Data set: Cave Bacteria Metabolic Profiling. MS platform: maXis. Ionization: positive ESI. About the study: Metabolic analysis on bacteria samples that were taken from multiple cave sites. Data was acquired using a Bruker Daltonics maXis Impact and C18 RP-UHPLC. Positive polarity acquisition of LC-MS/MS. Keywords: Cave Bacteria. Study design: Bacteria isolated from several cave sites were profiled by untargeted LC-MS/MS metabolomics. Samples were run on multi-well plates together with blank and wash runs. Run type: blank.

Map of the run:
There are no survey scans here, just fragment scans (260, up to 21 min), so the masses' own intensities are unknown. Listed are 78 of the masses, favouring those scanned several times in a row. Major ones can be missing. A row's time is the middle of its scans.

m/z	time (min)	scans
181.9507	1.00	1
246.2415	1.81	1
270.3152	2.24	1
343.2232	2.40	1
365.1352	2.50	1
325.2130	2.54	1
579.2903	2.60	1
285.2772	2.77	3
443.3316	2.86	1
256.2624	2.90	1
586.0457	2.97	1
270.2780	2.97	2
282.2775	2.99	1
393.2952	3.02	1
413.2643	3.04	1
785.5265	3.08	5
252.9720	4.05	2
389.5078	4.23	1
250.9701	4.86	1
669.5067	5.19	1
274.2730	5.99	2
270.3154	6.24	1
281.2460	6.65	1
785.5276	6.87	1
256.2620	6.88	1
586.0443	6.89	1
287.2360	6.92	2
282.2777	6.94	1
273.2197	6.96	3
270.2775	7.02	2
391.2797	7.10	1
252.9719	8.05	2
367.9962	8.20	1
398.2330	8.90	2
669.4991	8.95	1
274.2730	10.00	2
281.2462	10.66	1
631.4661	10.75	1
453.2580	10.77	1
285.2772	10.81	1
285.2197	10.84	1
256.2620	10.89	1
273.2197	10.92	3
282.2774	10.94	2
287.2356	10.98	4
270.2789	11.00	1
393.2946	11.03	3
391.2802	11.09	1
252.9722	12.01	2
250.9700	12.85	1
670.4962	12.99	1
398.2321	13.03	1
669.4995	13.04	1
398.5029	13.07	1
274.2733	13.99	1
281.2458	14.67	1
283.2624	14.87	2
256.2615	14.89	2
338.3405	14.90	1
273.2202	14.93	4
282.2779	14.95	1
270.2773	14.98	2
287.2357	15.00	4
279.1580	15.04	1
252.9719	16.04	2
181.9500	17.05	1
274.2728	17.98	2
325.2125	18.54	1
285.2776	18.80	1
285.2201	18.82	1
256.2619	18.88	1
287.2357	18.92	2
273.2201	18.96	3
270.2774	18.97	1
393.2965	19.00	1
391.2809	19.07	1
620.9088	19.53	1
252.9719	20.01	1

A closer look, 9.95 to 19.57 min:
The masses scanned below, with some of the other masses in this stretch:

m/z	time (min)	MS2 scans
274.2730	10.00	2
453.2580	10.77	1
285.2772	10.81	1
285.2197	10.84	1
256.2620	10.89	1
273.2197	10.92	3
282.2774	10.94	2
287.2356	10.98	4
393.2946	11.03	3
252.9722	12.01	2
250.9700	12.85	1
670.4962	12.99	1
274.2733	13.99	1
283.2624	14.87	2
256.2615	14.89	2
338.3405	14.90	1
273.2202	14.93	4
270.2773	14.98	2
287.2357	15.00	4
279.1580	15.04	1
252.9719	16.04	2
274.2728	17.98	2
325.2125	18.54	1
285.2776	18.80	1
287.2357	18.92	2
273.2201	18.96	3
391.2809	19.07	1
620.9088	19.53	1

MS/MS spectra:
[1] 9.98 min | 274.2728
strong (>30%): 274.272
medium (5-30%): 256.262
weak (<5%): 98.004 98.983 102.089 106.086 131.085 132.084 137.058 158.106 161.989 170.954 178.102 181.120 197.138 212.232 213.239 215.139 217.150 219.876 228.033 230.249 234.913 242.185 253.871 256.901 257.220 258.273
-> Best ion formula, uncertain: C16H36NO2+. Confidence 0.87.
Peak assignments: 274.272 = C16H36NO2+ precursor; 256.262 = C16H34NO+; 230.249 = C14H32NO+; 106.086 = C4H12NO2+
Chance of each structure: Palmitic acid, CCCCCCCCCCCCCCCC(=O)O as [M+NH4]+ (10%); Lauryldiethanolamine, CCCCCCCCCCCCN(CCO)CCO as [M+H]+ (4%); other (86%)

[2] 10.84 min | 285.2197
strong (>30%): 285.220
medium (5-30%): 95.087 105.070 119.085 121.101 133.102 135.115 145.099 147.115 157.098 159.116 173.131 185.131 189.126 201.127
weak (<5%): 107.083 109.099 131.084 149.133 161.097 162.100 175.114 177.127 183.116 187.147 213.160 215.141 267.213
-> Ion formula C20H29O+; adduct and structure open. Confidence 0.94.
Peak assignments: 285.220 = C20H29O+ precursor; 267.213 = C20H27+; 215.141 = C15H19O+; 201.127 = C14H17O+; 189.126 = C13H17O+; 187.147 = C14H19+; 185.131 = C14H17+; 183.116 = C14H15+; 177.127 = C12H17O+; 173.131 = C13H17+; 161.097 = C11H13O+; 159.116 = C12H15+; 149.133 = C11H17+; 147.115 = C11H15+; 135.115 = C10H15+; 133.102 = C10H13+; 131.084 = C10H11+; 121.101 = C9H13+; 119.085 = C9H11+; 109.099 = C8H13+; 105.070 = C8H9+; 95.087 = C7H11+

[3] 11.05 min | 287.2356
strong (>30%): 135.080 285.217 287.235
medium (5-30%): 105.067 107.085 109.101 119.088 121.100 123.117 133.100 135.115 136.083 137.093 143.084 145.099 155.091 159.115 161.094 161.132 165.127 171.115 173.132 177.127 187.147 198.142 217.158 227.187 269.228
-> Ion formula C20H31O+; adduct and structure open. Confidence 0.94.
Peak assignments: 287.235 = C20H31O+ precursor; 269.228 = C20H29+; 217.158 = C15H21O+; 187.147 = C14H19+; 177.127 = C12H17O+; 173.132 = C13H17+; 165.127 = C11H17O+; 161.132 = C12H17+; 143.084 = C11H11+; 135.115 = C10H15+; 135.080 = C9H11O+; 133.100 = C10H13+; 123.117 = C9H15+; 121.100 = C9H13+; 119.088 = C9H11+; 109.101 = C8H13+; 107.085 = C8H11+

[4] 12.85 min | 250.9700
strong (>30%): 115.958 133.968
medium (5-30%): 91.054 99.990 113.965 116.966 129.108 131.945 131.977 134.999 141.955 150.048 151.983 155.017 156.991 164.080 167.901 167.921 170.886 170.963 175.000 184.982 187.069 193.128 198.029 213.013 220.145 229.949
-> Formula candidates: C7H8ClN2O2S2+ 0.14. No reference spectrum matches.

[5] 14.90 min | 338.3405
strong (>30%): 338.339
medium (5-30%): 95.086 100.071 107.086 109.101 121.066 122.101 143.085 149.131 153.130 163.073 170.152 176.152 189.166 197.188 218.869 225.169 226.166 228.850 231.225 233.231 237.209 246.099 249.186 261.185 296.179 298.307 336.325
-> Ion formula C22H44NO+; adduct and structure open. This scan alone may not settle the call.

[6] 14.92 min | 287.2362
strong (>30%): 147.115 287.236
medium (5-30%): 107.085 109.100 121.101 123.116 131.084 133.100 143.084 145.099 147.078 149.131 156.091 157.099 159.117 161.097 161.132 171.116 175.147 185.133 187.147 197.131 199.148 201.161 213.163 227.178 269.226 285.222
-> Ion formula C20H31O+; adduct and structure open. Confidence 1.00.
Peak assignments: 287.236 = C20H31O+ precursor; 269.226 = C20H29+; 227.178 = C17H23+; 213.163 = C16H21+; 199.148 = C15H19+; 187.147 = C14H19+; 185.133 = C14H17+; 175.147 = C13H19+; 171.116 = C13H15+; 161.132 = C12H17+; 161.097 = C11H13O+; 159.117 = C12H15+; 149.131 = C11H17+; 147.115 = C11H15+; 143.084 = C11H11+; 133.100 = C10H13+; 131.084 = C10H11+; 123.116 = C9H15+; 121.101 = C9H13+; 109.100 = C8H13+; 107.085 = C8H11+

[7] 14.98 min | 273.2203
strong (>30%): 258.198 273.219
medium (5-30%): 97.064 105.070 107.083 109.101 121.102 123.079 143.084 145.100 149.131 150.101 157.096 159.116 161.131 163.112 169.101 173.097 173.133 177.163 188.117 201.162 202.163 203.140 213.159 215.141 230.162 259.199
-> Ion formula C19H29O+; adduct and structure open. Confidence 0.97.
Peak assignments: 273.219 = C19H29O+ precursor; 215.141 = C15H19O+; 201.162 = C15H21+; 177.163 = C13H21+; 173.133 = C13H17+; 173.097 = C12H13O+; 163.112 = C11H15O+; 161.131 = C12H17+; 159.116 = C12H15+; 149.131 = C11H17+; 145.100 = C11H13+; 143.084 = C11H11+; 123.079 = C8H11O+; 121.102 = C9H13+; 109.101 = C8H13+; 105.070 = C8H9+; 97.064 = C6H9O+

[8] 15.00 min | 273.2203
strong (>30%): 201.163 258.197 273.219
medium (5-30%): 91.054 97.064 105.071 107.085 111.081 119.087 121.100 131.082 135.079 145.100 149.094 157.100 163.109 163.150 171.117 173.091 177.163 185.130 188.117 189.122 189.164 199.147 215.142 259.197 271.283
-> Ion formula C19H29O+; adduct and structure open. Confidence 0.99.
Peak assignments: 273.219 = C19H29O+ precursor; 215.142 = C15H19O+; 201.163 = C15H21+; 199.147 = C15H19+; 189.164 = C14H21+; 177.163 = C13H21+; 171.117 = C13H15+; 163.150 = C12H19+; 157.100 = C12H13+; 145.100 = C11H13+; 121.100 = C9H13+; 119.087 = C9H11+; 111.081 = C7H11O+; 107.085 = C8H11+; 105.071 = C8H9+; 97.064 = C6H9O+; 91.054 = C7H7+

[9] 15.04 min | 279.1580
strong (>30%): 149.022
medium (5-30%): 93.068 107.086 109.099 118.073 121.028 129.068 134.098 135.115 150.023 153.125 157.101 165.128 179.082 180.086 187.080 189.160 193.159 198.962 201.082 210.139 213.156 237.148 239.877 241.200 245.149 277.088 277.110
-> C16H23O4+; most likely C16H22O4 as [M+H]+. No structure assigned. Confidence 0.87. Likely class: Benzene and substituted derivatives.
Peak assignments: 237.148 = C14H21O3+; 193.159 = C13H21O+; 165.128 = C11H17O+; 157.101 = C12H13+; 149.022 = C8H5O3+; 121.028 = C7H5O2+; 107.086 = C8H11+
Chance of each structure for C16H22O4 [M+H]+: Dibutyl phthalate, CCCCOC(=O)c1ccccc1C(=O)OCCCC (25%); Octyl hydrogen phthalate, CCCCCCCCOC(=O)c1ccccc1C(=O)O (4%); Diisobutyl phthalate, CC(C)COC(=O)c1ccccc1C(=O)OCC(C)C (3%); other (68%)

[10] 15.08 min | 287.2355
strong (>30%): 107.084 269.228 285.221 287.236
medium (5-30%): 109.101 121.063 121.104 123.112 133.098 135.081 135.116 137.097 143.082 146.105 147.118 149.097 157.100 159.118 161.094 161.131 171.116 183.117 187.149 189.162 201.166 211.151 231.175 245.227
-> Ion formula C20H31O+; adduct and structure open. Confidence 1.00.
Peak assignments: 287.236 = C20H31O+ precursor; 269.228 = C20H29+; 245.227 = C18H29+; 231.175 = C16H23O+; 201.166 = C15H21+; 189.162 = C14H21+; 187.149 = C14H19+; 171.116 = C13H15+; 161.131 = C12H17+; 159.118 = C12H15+; 157.100 = C12H13+; 149.097 = C10H13O+; 147.118 = C11H15+; 137.097 = C9H13O+; 135.116 = C10H15+; 135.081 = C9H11O+; 121.063 = C8H9O+; 109.101 = C8H13+; 107.084 = C8H11+

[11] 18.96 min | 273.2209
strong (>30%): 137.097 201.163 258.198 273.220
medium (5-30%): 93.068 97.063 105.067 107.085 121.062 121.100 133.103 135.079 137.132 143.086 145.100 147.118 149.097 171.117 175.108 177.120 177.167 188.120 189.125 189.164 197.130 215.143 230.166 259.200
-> Ion formula C19H29O+; adduct and structure open. Confidence 0.99.
Peak assignments: 273.220 = C19H29O+ precursor; 215.143 = C15H19O+; 201.163 = C15H21+; 189.164 = C14H21+; 171.117 = C13H15+; 149.097 = C10H13O+; 147.118 = C11H15+; 145.100 = C11H13+; 143.086 = C11H11+; 137.132 = C10H17+; 137.097 = C9H13O+; 135.079 = C9H11O+; 133.103 = C10H13+; 121.100 = C9H13+; 107.085 = C8H11+; 97.063 = C6H9O+

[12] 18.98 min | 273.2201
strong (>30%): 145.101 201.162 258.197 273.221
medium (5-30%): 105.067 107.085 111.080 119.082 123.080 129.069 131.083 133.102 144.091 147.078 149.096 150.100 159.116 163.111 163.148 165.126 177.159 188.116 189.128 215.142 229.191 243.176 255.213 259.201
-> Ion formula C19H29O+; adduct and structure open. Confidence 0.96.
Peak assignments: 273.221 = C19H29O+ precursor; 255.213 = C19H27+; 243.176 = C17H23O+; 215.142 = C15H19O+; 201.162 = C15H21+; 189.128 = C13H17O+; 165.126 = C11H17O+; 163.148 = C12H19+; 163.111 = C11H15O+; 159.116 = C12H15+; 149.096 = C10H13O+; 145.101 = C11H13+; 133.102 = C10H13+; 129.069 = C10H9+; 123.080 = C8H11O+; 111.080 = C7H11O+; 107.085 = C8H11+

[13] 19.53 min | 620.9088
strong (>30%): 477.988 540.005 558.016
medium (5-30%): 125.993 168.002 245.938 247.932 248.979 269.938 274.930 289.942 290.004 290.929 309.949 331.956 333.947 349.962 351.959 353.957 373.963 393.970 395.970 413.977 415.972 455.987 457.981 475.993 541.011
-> Likely inorganic or metal-containing ion. Confidence 0.80.

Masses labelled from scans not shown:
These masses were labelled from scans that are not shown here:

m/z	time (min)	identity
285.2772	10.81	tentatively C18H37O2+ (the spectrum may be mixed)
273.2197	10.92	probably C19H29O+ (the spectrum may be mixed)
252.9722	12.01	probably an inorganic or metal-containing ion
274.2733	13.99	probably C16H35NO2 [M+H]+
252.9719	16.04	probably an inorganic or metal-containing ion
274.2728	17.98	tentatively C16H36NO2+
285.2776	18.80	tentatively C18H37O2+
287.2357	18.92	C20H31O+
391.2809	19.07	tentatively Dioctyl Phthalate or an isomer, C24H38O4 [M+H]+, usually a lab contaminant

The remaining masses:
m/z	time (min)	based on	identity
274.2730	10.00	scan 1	tentatively C16H36NO2+
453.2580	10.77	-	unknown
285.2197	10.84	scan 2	C20H29O+
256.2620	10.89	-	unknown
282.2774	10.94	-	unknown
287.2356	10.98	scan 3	C20H31O+
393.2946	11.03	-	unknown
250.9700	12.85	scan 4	unknown
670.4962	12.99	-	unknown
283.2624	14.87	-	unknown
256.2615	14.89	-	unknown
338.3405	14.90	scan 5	probably C22H44NO+
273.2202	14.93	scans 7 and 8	C19H29O+
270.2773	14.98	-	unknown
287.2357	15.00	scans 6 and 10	C20H31O+
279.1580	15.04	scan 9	probably C16H22O4 [M+H]+
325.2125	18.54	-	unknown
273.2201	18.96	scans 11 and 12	C19H29O+
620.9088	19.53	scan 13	probably an inorganic or metal-containing ion